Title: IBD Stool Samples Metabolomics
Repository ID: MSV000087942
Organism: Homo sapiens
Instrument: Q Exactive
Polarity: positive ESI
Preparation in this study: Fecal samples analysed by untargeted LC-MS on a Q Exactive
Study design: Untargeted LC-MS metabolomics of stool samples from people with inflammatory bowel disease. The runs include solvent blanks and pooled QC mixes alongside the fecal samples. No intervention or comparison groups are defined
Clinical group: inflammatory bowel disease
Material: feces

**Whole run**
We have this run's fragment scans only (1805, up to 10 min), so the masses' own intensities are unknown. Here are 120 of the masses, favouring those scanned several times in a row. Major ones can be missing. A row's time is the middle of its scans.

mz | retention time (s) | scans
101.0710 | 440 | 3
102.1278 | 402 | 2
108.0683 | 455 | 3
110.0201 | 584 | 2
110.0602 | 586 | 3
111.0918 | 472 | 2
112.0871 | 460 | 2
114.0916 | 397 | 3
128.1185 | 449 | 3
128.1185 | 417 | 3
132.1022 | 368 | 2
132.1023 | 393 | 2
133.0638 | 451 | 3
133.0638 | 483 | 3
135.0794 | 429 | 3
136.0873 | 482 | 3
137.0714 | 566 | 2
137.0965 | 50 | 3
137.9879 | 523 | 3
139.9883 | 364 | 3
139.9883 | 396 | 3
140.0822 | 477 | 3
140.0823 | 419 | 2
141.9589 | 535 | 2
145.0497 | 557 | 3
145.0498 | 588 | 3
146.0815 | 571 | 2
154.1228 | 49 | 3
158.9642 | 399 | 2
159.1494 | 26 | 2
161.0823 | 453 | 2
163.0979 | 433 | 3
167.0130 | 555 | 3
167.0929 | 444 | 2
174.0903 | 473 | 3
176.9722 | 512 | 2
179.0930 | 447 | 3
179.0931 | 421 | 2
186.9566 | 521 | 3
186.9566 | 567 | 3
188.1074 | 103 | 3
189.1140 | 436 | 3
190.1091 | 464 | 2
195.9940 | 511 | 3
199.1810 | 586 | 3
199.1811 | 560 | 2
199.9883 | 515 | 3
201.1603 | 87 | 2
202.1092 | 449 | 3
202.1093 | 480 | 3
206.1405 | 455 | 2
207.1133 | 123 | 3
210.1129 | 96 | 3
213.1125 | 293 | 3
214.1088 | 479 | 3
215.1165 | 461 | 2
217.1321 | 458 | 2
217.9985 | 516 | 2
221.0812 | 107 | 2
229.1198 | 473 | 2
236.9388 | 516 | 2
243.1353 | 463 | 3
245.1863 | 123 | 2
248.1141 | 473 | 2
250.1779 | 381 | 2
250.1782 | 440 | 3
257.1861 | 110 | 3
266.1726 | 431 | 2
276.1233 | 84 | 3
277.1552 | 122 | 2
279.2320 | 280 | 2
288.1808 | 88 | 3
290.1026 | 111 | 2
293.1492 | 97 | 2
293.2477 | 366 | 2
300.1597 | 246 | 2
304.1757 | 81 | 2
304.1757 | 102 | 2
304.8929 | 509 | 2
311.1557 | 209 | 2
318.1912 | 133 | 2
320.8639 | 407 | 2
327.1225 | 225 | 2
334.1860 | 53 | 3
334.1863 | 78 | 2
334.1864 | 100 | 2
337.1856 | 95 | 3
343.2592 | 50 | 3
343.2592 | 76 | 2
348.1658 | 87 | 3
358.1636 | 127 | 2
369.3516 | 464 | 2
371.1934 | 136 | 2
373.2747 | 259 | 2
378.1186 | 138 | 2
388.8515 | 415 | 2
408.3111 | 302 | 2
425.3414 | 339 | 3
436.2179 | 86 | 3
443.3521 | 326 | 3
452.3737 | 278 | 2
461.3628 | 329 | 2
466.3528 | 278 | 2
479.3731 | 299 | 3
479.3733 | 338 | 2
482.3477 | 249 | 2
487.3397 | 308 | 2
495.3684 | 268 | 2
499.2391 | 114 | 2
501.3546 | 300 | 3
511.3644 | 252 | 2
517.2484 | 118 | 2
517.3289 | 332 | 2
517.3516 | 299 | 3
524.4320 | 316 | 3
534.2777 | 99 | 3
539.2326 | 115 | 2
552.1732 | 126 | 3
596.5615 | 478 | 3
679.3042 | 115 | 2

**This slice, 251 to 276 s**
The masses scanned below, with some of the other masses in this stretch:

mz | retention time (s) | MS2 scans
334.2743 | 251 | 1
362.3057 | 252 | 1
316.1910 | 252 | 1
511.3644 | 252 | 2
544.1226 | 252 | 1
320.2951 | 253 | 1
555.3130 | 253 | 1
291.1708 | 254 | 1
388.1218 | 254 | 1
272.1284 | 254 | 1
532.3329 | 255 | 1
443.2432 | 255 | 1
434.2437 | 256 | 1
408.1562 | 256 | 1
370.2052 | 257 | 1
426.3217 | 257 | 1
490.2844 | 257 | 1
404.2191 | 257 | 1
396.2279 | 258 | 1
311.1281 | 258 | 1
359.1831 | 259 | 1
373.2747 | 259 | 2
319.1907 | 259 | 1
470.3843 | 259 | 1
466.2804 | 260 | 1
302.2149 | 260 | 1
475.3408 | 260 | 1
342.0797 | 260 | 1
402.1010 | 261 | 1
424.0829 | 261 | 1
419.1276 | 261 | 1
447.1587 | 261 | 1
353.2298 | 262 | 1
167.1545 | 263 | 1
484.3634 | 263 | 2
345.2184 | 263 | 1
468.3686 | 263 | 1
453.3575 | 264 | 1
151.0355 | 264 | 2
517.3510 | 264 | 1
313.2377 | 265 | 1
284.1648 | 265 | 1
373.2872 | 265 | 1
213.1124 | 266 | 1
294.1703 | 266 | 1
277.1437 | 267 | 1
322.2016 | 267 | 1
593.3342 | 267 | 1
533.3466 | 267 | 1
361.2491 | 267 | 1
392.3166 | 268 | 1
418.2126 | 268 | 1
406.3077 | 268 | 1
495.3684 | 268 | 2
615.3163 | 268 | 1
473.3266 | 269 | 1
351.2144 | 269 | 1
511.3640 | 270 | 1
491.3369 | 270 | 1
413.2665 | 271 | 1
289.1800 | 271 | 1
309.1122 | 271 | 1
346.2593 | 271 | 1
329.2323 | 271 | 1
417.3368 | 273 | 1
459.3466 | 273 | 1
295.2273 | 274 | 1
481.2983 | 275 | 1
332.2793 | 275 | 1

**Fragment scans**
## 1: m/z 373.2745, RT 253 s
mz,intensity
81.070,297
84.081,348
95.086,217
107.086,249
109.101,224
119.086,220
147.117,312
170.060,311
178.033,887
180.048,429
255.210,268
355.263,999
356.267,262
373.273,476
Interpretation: Losses from the precursor: H2O to 355.263. By mass alone: 147.117 C11H15+, 119.086 C9H11+, 109.101 C8H13+, 107.086 C8H11+, 95.086 C7H11+, 84.081 C5H10N+, 81.070 C6H9+. Commonly read as 84.081 (lysine or pipecolate immonium), though other structures fit. No formula scored well. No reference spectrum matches.

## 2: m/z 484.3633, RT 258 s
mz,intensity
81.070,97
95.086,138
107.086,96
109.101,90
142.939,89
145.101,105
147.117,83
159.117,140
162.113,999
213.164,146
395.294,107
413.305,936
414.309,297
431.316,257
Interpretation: Ion formula probably C27H50NO6+. Confidence 0.83.
Annotated peaks: m/z 81.070 C6H9+; m/z 95.086 C7H11+; m/z 107.086 C8H11+; m/z 109.101 C8H13+; m/z 145.101 C11H13+; m/z 147.117 C11H15+; m/z 159.117 C12H15+; m/z 162.113 C7H16NO3+; m/z 213.164 C16H21+; m/z 395.294 C27H39O2+; m/z 413.305 C27H41O3+; m/z 431.316 C27H43O4+ loss of 2 H2O + NH3

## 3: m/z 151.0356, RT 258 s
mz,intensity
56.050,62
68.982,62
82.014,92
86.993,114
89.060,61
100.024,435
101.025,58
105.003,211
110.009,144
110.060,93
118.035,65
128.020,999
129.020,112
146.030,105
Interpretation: Probably not a sample metabolite as such: magnesium adduct ion, MgC5H7N2O2+. Confidence 0.79.

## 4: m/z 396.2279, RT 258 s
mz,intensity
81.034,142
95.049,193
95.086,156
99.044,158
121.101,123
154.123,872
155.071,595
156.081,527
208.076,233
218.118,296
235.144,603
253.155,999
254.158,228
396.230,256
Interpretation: By mass alone: 156.081 C11H10N+, 155.071 C8H11O3+, 154.123 C9H16NO+, 121.101 C9H13+, 99.044 C5H7O2+, 95.086 C7H11+, 95.049 C6H7O+, 81.034 C5H5O+. Tentative formulas, best first: C23H30N3O3+ 0.10. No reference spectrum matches.

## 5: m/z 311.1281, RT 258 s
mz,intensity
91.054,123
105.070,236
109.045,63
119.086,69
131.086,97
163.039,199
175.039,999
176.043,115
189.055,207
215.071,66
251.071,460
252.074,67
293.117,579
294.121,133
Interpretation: Ion formula C19H19O4+; adduct and structure open. Confidence 1.00.
Annotated peaks: m/z 91.054 C7H7+; m/z 105.070 C8H9+; m/z 119.086 C9H11+; m/z 131.086 C10H11+; m/z 163.039 C9H7O3+; m/z 175.039 C10H7O3+; m/z 189.055 C11H9O3+; m/z 215.071 C13H11O3+ loss of C6H8O; m/z 251.071 C16H11O3+ loss of C3H8O; m/z 293.117 C19H17O3+ loss of H2O

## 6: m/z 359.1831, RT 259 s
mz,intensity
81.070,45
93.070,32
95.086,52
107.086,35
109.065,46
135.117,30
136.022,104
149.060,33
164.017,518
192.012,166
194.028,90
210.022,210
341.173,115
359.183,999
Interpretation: Ion formula probably C19H28NaO5+. A better scan would help confirm this.

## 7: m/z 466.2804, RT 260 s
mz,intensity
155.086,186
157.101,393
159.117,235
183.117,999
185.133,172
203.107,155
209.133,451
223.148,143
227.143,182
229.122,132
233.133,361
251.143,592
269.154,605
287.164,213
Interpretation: [M+NH4]+ of C25H36O7; a weak lead is CCC(C)(C)C(=O)OC1CC(C(=O)O)C=C2C=CC(C)C(CCC3CC(O)CC(=O)O3)C21 or something close to it. Confidence 0.50.
Annotated peaks: m/z 155.086 C12H11+; m/z 157.101 C12H13+; m/z 159.117 C12H15+; m/z 183.117 C14H15+; m/z 185.133 C14H17+; m/z 203.107 C13H15O2+; m/z 209.133 C16H17+; m/z 223.148 C17H19+; m/z 227.143 C16H19O+; m/z 229.122 C15H17O2+; m/z 233.133 C18H17+; m/z 251.143 C18H19O+; m/z 287.164 C18H23O3+
Structure candidates for C25H36O7 [M+NH4]+, most likely first: CCC(C)(C)C(=O)OC1CC(C(=O)O)C=C2C=CC(C)C(CCC3CC(O)CC(=O)O3)C21, p=0.26; CCC(C)(C)C(=O)OC1(C(=O)O)CC=CC2=CCC(C)C(CCC3CC(O)CC(=O)O3)C21, p=0.04; something else, p=0.70

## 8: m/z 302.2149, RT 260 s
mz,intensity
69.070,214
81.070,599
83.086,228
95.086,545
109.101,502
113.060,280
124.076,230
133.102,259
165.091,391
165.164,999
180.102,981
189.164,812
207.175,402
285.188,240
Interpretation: Ion formula probably C16H32NO2S+. A better scan would help confirm this. Confidence 0.79.
Annotated peaks: m/z 69.070 C5H9+; m/z 81.070 C6H9+; m/z 83.086 C6H11+; m/z 95.086 C7H11+; m/z 109.101 C8H13+; m/z 113.060 C6H9O2+; m/z 124.076 C7H10NO+; m/z 133.102 C10H13+; m/z 165.091 C10H13O2+; m/z 165.164 C12H21+; m/z 189.164 C14H21+; m/z 207.175 C14H23O+; m/z 285.188 C16H29O2S+ loss of NH3

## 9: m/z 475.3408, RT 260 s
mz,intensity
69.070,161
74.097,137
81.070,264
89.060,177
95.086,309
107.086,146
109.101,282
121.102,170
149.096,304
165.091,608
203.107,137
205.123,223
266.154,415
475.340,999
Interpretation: By mass alone: 165.091 C10H13O2+, 149.096 C10H13O+, 121.102 C9H13+, 109.101 C8H13+, 107.086 C8H11+, 95.086 C7H11+, 89.060 C4H9O2+, 81.070 C6H9+, 74.097 C4H12N+, 69.070 C5H9+. Commonly read as 89.060 (polyethylene glycol unit), though other structures fit. No formula scored well. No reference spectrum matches.

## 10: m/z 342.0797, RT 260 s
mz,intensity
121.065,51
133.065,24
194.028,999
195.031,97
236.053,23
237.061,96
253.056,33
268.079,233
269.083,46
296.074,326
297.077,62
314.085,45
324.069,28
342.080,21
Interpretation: Likely formula C18H15NO4S ([M+H]+, ion C18H16NO4S+). Confidence 0.96.
Annotated peaks: m/z 121.065 C8H9O+; m/z 194.028 C9H8NO2S+; m/z 268.079 C16H14NOS+ loss of C2H2O3; m/z 296.074 C17H14NO2S+ loss of CH2O2; m/z 314.085 C17H16NO3S+ loss of CO; m/z 342.080 C18H16NO4S+ precursor
Structure candidates for C18H15NO4S [M+H]+, most likely first: COc1ccc(C=C2Sc3ccccc3N(CC(=O)O)C2=O)cc1, p=0.10; something else, p=0.90

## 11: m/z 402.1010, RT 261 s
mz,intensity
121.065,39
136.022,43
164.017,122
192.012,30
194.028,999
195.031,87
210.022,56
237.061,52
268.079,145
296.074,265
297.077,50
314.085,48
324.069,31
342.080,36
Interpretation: Likely formula C20H19NO6S ([M+H]+, ion C20H20NO6S+). Confidence 0.96.
Annotated peaks: m/z 136.022 C7H6NS+; m/z 164.017 C8H6NOS+; m/z 194.028 C9H8NO2S+; m/z 210.022 C9H8NO3S+; m/z 268.079 C16H14NOS+; m/z 296.074 C17H14NO2S+; m/z 314.085 C17H16NO3S+ loss of C3H4O3
Structure candidates for C20H19NO6S [M+H]+, most likely first: COc1ccc(C2Sc3ccccc3N(CC(=O)O)C(=O)C2OC(C)=O)cc1, p=0.39; something else, p=0.61

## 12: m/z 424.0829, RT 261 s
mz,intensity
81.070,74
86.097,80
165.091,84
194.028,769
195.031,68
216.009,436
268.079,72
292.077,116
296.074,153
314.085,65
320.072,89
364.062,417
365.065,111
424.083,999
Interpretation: Comes out with scan 11, and the two masses fit one molecule, C20H19NO6S, as [M+H]+ there and [M+Na]+ here. The ion is then C20H19NNaO6S+.
Annotated peaks: m/z 81.070 C6H9+; m/z 86.097 C5H12N+; m/z 165.091 C10H13O2+; m/z 194.028 C9H8NO2S+; m/z 216.009 C9H7NNaO2S+; m/z 292.077 C16H15NNaOS+; m/z 296.074 C17H14NO2S+; m/z 314.085 C17H16NO3S+; m/z 320.072 C17H15NNaO2S+; m/z 364.062 C18H15NNaO4S+ loss of C2H4O2; m/z 424.083 C20H19NNaO6S+ precursor

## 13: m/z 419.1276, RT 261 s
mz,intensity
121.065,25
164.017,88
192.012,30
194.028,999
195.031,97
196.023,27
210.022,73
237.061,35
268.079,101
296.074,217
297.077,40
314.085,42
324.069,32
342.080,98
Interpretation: Appears at about the same time as scan 11, and the two masses fit one molecule, C20H19NO6S, as [M+H]+ there and [M+NH4]+ here. So this ion is probably C20H23N2O6S+.
Annotated peaks: m/z 164.017 C8H6NOS+; m/z 194.028 C9H8NO2S+; m/z 210.022 C9H8NO3S+; m/z 268.079 C16H14NOS+; m/z 296.074 C17H14NO2S+; m/z 314.085 C17H16NO3S+; m/z 342.080 C18H16NO4S+ loss of C2H7NO2

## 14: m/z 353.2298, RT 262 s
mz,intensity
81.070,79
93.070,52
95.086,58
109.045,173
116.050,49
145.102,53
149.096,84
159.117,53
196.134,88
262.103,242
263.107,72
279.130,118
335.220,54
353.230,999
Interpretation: Losses from the precursor: H2O to 335.220. By mass alone: 159.117 C12H15+, 149.096 C10H13O+, 145.102 C11H13+, 116.050 C8H6N+, 95.086 C7H11+, 93.070 C7H9+, 81.070 C6H9+. No formula scored well. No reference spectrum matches.

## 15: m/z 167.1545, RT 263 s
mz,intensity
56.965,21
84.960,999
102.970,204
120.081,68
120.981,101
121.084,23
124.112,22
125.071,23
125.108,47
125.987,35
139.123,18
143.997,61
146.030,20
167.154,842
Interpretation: Ion formula probably C10H19N2+. The call may need more than this one scan. Much of the strong signal is not assigned to this ion.

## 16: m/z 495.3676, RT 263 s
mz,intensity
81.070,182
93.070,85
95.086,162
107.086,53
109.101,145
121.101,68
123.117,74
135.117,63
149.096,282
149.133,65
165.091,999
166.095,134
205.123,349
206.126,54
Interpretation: Likely formula C29H50O6 ([M+H]+, ion C29H51O6+). Confidence 0.91.
Annotated peaks: m/z 81.070 C6H9+; m/z 93.070 C7H9+; m/z 95.086 C7H11+; m/z 107.086 C8H11+; m/z 109.101 C8H13+; m/z 121.101 C9H13+; m/z 123.117 C9H15+; m/z 135.117 C10H15+; m/z 149.096 C10H13O+; m/z 149.133 C11H17+; m/z 165.091 C10H13O2+; m/z 205.123 C13H17O2+

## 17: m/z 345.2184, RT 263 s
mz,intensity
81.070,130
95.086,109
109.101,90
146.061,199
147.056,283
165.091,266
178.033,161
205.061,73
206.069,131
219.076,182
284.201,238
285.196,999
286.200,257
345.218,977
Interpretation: Likely formula C20H28N2O3 ([M+H]+, ion C20H29N2O3+). Confidence 0.79.
Annotated peaks: m/z 81.070 C6H9+; m/z 95.086 C7H11+; m/z 109.101 C8H13+; m/z 146.061 C9H8NO+; m/z 147.056 C8H7N2O+; m/z 165.091 C10H13O2+; m/z 205.061 C10H9N2O3+; m/z 206.069 C10H10N2O3+•; m/z 219.076 C11H11N2O3+; m/z 284.201 C19H26NO+ loss of CH3NO2; m/z 285.196 C18H25N2O+ loss of C2H4O2; m/z 345.218 C20H29N2O3+ precursor

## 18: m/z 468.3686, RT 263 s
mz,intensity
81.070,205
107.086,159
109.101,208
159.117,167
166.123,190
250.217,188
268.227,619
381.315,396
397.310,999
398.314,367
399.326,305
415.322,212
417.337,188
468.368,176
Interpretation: Ion formula C27H50NO5+; adduct and structure open. Confidence 0.99. Likely class: Steroids and steroid derivatives.
Annotated peaks: m/z 81.070 C6H9+; m/z 107.086 C8H11+; m/z 109.101 C8H13+; m/z 159.117 C12H15+; m/z 166.123 C10H16NO+; m/z 250.217 C16H28NO+; m/z 268.227 C16H30NO2+; m/z 397.310 C27H41O2+; m/z 415.322 C27H43O3+ loss of 2 H2O + NH3; m/z 468.368 C27H50NO5+ precursor

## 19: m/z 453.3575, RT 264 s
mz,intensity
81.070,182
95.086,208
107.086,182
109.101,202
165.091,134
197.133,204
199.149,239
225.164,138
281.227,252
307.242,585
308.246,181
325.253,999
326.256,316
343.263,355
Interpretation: Ion formula C27H49O5+; adduct and structure open. Much of the strong signal is not assigned to this ion.

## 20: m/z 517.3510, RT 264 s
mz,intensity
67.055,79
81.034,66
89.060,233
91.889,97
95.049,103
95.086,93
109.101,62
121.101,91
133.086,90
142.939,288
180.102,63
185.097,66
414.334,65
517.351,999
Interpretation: Elutes with scan 16, and the two masses fit one molecule, C29H50O6, as [M+H]+ there and [M+Na]+ here. That would make the ion C29H50NaO6+.
Annotated peaks: m/z 67.055 C5H7+; m/z 81.034 C5H5O+; m/z 95.049 C6H7O+; m/z 95.086 C7H11+; m/z 109.101 C8H13+; m/z 121.101 C9H13+; m/z 185.097 C13H13O+; m/z 517.351 C29H50NaO6+ precursor

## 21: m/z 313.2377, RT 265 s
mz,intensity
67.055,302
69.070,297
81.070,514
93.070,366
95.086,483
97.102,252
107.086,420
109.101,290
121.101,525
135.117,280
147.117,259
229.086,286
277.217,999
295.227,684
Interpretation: Ion formula C18H33O4+; adduct and structure open. Confidence 1.00.
Annotated peaks: m/z 67.055 C5H7+; m/z 69.070 C5H9+; m/z 81.070 C6H9+; m/z 93.070 C7H9+; m/z 95.086 C7H11+; m/z 97.102 C7H13+; m/z 107.086 C8H11+; m/z 109.101 C8H13+; m/z 121.101 C9H13+; m/z 135.117 C10H15+; m/z 147.117 C11H15+; m/z 277.217 C18H29O2+ loss of 2 H2O; m/z 295.227 C18H31O3+ loss of H2O

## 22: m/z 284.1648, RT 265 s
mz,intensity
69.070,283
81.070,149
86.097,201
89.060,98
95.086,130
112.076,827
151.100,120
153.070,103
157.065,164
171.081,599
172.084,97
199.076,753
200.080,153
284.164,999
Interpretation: Likely formula C18H21NO2 ([M+H]+, ion C18H22NO2+). Confidence 0.95.
Annotated peaks: m/z 69.070 C5H9+; m/z 81.070 C6H9+; m/z 86.097 C5H12N+; m/z 95.086 C7H11+; m/z 112.076 C6H10NO+; m/z 151.100 C9H13NO+•; m/z 153.070 C12H9+; m/z 157.065 C11H9O+; m/z 171.081 C12H11O+; m/z 199.076 C13H11O2+ loss of C5H11N; m/z 284.164 C18H22NO2+ precursor
Structure candidates for C18H21NO2 [M+H]+, most likely first: O=C(C=CC=CC=Cc1ccc(O)cc1)N1CCCCC1 (in silico), p=0.14; something else, p=0.86

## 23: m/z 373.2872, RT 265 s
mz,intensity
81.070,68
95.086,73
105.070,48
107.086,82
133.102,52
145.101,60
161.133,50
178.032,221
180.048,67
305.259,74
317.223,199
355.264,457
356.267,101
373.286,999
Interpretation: By mass alone: 161.133 C12H17+, 145.101 C11H13+, 133.102 C10H13+, 107.086 C8H11+, 105.070 C8H9+, 95.086 C7H11+, 81.070 C6H9+. No formula scored well. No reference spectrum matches.

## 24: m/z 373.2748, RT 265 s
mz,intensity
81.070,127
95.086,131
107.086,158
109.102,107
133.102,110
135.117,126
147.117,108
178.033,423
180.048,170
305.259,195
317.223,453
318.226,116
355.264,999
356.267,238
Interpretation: Ion formula C24H37O3+; adduct and structure open. Confidence 0.95.
Annotated peaks: m/z 81.070 C6H9+; m/z 95.086 C7H11+; m/z 107.086 C8H11+; m/z 109.102 C8H13+; m/z 133.102 C10H13+; m/z 135.117 C10H15+; m/z 147.117 C11H15+; m/z 355.264 C24H35O2+ loss of H2O

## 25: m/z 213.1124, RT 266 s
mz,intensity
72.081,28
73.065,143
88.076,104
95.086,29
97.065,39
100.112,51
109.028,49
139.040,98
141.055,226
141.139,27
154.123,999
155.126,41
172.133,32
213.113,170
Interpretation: Ion formula probably C11H17O4+. Much of the strong signal is not assigned to this ion.

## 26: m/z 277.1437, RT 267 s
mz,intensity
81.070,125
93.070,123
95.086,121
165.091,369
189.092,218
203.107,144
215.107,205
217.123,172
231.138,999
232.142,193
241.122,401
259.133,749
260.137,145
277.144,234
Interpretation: Ion formula C16H21O4+; adduct and structure open. Confidence 1.00.
Annotated peaks: m/z 81.070 C6H9+; m/z 93.070 C7H9+; m/z 95.086 C7H11+; m/z 165.091 C10H13O2+; m/z 189.092 C12H13O2+ loss of C4H8O2; m/z 203.107 C13H15O2+ loss of C3H6O2; m/z 215.107 C14H15O2+ loss of C2H6O2; m/z 217.123 C14H17O2+ loss of C2H4O2; m/z 231.138 C15H19O2+ loss of CH2O2; m/z 241.122 C16H17O2+ loss of 2 H2O; m/z 259.133 C16H19O3+ loss of H2O; m/z 277.144 C16H21O4+ precursor

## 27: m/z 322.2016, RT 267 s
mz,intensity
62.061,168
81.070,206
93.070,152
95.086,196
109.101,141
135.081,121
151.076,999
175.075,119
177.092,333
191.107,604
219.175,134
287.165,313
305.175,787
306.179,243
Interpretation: Ion formula C18H28NO4+; adduct and structure open. Confidence 0.99.
Annotated peaks: m/z 81.070 C6H9+; m/z 93.070 C7H9+; m/z 95.086 C7H11+; m/z 109.101 C8H13+; m/z 135.081 C9H11O+; m/z 151.076 C9H11O2+; m/z 175.075 C11H11O2+; m/z 177.092 C11H13O2+; m/z 191.107 C12H15O2+; m/z 219.175 C15H23O+; m/z 287.165 C18H23O3+ loss of H2O + NH3; m/z 305.175 C18H25O4+ loss of NH3

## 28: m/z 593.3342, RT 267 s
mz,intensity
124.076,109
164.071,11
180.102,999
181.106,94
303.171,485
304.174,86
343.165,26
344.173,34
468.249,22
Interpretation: Tentatively Urobilinogen, CCC1=C(C)C(Cc2[nH]c(Cc3[nH]c(CC4NC(=O)C(C)=C4CC)c(C)c3CCC(=O)O)c(CCC(=O)O)c2C)NC1=O (C33H44N4O6, [M+H]+). Confidence 0.65.
Annotated peaks: m/z 124.076 C7H10NO+; m/z 180.102 C10H14NO2+; m/z 303.171 C17H23N2O3+
Structure candidates for C33H44N4O6 [M+H]+, most likely first: Urobilinogen, CCC1=C(C)C(Cc2[nH]c(Cc3[nH]c(CC4NC(=O)C(C)=C4CC)c(C)c3CCC(=O)O)c(CCC(=O)O)c2C)NC1=O, p=0.65; CCC1=C(C)C(Cc2[nH]c(Cc3[nH]c(CC4NC(=O)C(CC)=C4C)c(C)c3CCC(=O)O)c(CCC(=O)O)c2C)NC1=O, p=0.06; something else, p=0.29

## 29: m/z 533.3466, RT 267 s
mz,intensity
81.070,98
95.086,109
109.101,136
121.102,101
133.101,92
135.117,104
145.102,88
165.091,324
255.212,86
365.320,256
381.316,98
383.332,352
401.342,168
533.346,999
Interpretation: By mass alone: 145.102 C11H13+, 135.117 C10H15+, 133.101 C10H13+, 121.102 C9H13+, 109.101 C8H13+, 95.086 C7H11+, 81.070 C6H9+. No formula scored well. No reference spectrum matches.

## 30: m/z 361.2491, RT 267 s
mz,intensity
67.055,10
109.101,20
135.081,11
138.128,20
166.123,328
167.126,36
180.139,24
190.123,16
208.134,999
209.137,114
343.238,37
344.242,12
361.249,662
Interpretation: Ion formula probably C21H33N2O3+. Confidence 0.81.
Annotated peaks: m/z 166.123 C10H16NO+; m/z 208.134 C12H18NO2+; m/z 361.249 C21H33N2O3+ precursor

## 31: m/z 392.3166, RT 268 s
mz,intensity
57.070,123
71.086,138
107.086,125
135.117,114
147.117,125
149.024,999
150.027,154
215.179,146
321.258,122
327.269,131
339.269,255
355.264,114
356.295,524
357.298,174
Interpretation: Likely formula C24H41NO3 ([M+H]+, ion C24H42NO3+). Confidence 0.74.
Annotated peaks: m/z 57.070 C4H9+; m/z 71.086 C5H11+; m/z 107.086 C8H11+; m/z 135.117 C10H15+; m/z 147.117 C11H15+; m/z 149.024 C8H5O3+; m/z 215.179 C16H23+; m/z 321.258 C24H33+; m/z 327.269 C23H35O+; m/z 339.269 C24H35O+ loss of 2 H2O + NH3; m/z 356.295 C24H38NO+ loss of 2 H2O
Structure candidates for C24H41NO3 [M+H]+, most likely first: CC(CCC(N)=O)C1CCC2C3CCC4CC(O)CCC4(C)C3CC(O)C12C, p=0.27; CC(CCC(N)=O)C1CCC2C3C(O)CC4CC(O)CCC4(C)C3CCC12C, p=0.07; something else, p=0.66

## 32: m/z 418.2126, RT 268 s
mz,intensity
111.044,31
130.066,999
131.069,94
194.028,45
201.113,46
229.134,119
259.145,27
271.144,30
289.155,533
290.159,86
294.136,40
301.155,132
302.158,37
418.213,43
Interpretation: Likely formula C25H27N3O3 ([M+H]+, ion C25H28N3O3+). Confidence 0.87.
Annotated peaks: m/z 130.066 C9H8N+; m/z 229.134 C14H17N2O+; m/z 289.155 C16H21N2O3+; m/z 301.155 C17H21N2O3+; m/z 418.213 C25H28N3O3+ precursor

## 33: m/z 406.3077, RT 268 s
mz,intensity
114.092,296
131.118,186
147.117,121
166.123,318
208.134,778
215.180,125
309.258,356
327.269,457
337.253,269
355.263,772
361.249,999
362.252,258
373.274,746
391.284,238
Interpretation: Ion formula probably C23H40N3O3+. Confidence 0.67.
Annotated peaks: m/z 114.092 C6H12NO+; m/z 131.118 C6H15N2O+; m/z 147.117 C11H15+; m/z 166.123 C10H16NO+; m/z 208.134 C12H18NO2+; m/z 215.180 C16H23+; m/z 337.253 C22H31N3+•; m/z 355.263 C22H33N3O+•; m/z 361.249 C21H33N2O3+ loss of C2H7N; m/z 373.274 C22H35N3O2+•; m/z 391.284 C22H37N3O3+•

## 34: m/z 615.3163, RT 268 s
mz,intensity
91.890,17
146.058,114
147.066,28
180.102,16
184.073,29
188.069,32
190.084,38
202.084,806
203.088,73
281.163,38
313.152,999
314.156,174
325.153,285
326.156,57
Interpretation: Elutes with scan 28, and the two masses fit one molecule, C33H44N4O6, as [M+H]+ there and [M+Na]+ here. [M+Na]+ of C33H44N4O6, probably Urobilinogen, CCC1=C(C)C(Cc2[nH]c(Cc3[nH]c(CC4NC(=O)C(C)=C4CC)c(C)c3CCC(=O)O)c(CCC(=O)O)c2C)NC1=O. Confidence 0.73.
Annotated peaks: m/z 146.058 C7H9NNaO+; m/z 202.084 C10H13NNaO2+; m/z 313.152 C16H22N2NaO3+; m/z 325.153 C17H22N2NaO3+
Structure candidates for C33H44N4O6 [M+Na]+, most likely first: Urobilinogen, CCC1=C(C)C(Cc2[nH]c(Cc3[nH]c(CC4NC(=O)C(C)=C4CC)c(C)c3CCC(=O)O)c(CCC(=O)O)c2C)NC1=O, p=0.73; CCC1=C(C)C(Cc2[nH]c(Cc3[nH]c(CC4NC(=O)C(CC)=C4C)c(C)c3CCC(=O)O)c(CCC(=O)O)c2C)NC1=O, p=0.08; something else, p=0.19

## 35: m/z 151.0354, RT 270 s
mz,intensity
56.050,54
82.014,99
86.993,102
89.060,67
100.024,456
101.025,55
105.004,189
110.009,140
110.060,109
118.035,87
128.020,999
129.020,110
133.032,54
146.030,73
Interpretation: Probably not a sample metabolite as such: magnesium adduct ion, MgC5H7N2O2+. Confidence 0.79.

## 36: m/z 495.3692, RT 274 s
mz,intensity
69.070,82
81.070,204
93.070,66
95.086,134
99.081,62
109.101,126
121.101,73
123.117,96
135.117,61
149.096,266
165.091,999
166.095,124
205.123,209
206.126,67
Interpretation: Likely formula C29H50O6 ([M+H]+, ion C29H51O6+). Confidence 0.92. Likely class: Prenol lipids.
Annotated peaks: m/z 69.070 C5H9+; m/z 81.070 C6H9+; m/z 93.070 C7H9+; m/z 95.086 C7H11+; m/z 99.081 C6H11O+; m/z 109.101 C8H13+; m/z 121.101 C9H13+; m/z 123.117 C9H15+; m/z 135.117 C10H15+; m/z 149.096 C10H13O+; m/z 165.091 C10H13O2+; m/z 205.123 C13H17O2+

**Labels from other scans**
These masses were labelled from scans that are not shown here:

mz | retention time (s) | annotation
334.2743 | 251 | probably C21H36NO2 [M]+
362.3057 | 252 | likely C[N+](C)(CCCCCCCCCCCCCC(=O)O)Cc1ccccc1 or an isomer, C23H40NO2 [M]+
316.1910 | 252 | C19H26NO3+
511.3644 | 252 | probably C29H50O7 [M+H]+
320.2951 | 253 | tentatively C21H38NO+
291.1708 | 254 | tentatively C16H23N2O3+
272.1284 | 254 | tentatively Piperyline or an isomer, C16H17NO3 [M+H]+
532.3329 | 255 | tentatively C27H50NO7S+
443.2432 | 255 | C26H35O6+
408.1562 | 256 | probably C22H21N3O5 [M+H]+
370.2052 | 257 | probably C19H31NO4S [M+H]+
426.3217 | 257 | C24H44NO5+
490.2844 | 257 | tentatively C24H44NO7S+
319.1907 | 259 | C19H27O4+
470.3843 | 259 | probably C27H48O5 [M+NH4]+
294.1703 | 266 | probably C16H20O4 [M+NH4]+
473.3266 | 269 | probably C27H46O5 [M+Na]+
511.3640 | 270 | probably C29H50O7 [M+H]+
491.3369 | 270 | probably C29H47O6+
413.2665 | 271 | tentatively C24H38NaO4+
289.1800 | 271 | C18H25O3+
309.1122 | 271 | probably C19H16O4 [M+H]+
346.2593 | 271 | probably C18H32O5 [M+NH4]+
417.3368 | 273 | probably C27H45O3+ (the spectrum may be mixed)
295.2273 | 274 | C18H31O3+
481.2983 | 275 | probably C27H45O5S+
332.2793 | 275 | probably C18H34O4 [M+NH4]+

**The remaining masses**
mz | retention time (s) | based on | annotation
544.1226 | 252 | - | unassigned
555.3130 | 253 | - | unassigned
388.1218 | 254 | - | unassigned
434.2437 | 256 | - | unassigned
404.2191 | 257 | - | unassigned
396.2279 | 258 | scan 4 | unassigned
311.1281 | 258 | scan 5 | C19H19O4+
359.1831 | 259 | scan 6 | tentatively C19H28NaO5+
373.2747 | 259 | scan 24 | C24H37O3+
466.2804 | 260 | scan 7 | tentatively CCC(C)(C)C(=O)OC1CC(C(=O)O)C=C2C=CC(C)C(CCC3CC(O)CC(=O)O3)C21 or an isomer, C25H36O7 [M+NH4]+
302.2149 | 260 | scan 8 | tentatively C16H32NO2S+
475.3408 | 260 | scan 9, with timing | probably [M+Na]+ of the molecule that gives 470.3843 (C27H48O5)
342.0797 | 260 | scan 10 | probably C18H15NO4S [M+H]+
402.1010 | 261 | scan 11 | probably C20H19NO6S [M+H]+
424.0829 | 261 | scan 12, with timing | probably [M+Na]+ of the molecule that gives 402.1010 (C20H19NO6S)
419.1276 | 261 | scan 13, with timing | probably [M+NH4]+ of the molecule that gives 402.1010 (C20H19NO6S)
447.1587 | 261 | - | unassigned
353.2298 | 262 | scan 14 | unassigned
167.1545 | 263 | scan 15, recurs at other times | tentatively C10H19N2+ (the spectrum may be mixed) (perhaps background, or a peak's tail)
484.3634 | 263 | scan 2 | tentatively C27H50NO6+
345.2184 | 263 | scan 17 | probably C20H28N2O3 [M+H]+
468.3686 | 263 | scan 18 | C27H50NO5+
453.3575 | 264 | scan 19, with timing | probably [M+H]+ of the molecule that gives 470.3843 (C27H48O5)
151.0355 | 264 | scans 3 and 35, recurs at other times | probably a magnesium adduct ion (perhaps background, or a peak's tail)
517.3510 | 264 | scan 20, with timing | probably [M+Na]+ of the molecule that gives 495.3684 (C29H50O6)
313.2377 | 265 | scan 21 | C18H33O4+
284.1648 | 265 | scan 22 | probably C18H21NO2 [M+H]+
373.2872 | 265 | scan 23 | unassigned
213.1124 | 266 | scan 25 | tentatively C11H17O4+ (the spectrum may be mixed)
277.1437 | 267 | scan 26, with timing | probably [M+H]+ of the molecule that gives 294.1703 (C16H20O4)
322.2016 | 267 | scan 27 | C18H28NO4+
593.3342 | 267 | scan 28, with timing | probably [M+H]+ of the molecule that gives 615.3163 (likely Urobilinogen)
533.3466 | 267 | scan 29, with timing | probably [M+Na]+ of the molecule that gives 511.3640 (C29H50O7)
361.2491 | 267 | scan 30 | tentatively C21H33N2O3+
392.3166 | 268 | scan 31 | probably C24H41NO3 [M+H]+
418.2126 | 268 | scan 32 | probably C25H27N3O3 [M+H]+
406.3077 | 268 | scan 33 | tentatively C23H40N3O3+
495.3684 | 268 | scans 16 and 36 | probably C29H50O6 [M+H]+
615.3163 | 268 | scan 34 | likely Urobilinogen, C33H44N4O6 [M+Na]+
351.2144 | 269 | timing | probably [M+Na]+ of the molecule that gives 346.2593 (C18H32O5)
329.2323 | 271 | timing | probably [M+H]+ of the molecule that gives 346.2593 (C18H32O5)
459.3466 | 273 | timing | probably [M+H-2H2O]+ of the molecule that gives 495.3684 (C29H50O6)

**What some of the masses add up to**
- At 259 s, 3 masses probably come from one molecule, C27H48O5: 470.3843 [M+NH4]+, 453.3575 [M+H]+ and 475.3408 [M+Na]+.
- At 261 s, 3 masses probably come from one molecule, C20H19NO6S: 402.1010 [M+H]+, 424.0829 [M+Na]+ and 419.1276 [M+NH4]+.
- At 266 s, 2 masses probably come from one molecule, C16H20O4: 294.1703 [M+NH4]+ and 277.1437 [M+H]+.
- At 268 s, 3 masses probably come from one molecule, C29H50O6: 495.3684 [M+H]+, 517.3510 [M+Na]+ and 459.3466 [M+H-2H2O]+.
- At 268 s, 2 masses probably come from one molecule, likely Urobilinogen (C33H44N4O6): 615.3163 [M+Na]+ and 593.3342 [M+H]+.
- At 270 s, 2 masses probably come from one molecule, C29H50O7: 511.3640 [M+H]+ and 533.3466 [M+Na]+.
- At 271 s, 3 masses probably come from one molecule, C18H32O5: 346.2593 [M+NH4]+, 329.2323 [M+H]+ and 351.2144 [M+Na]+.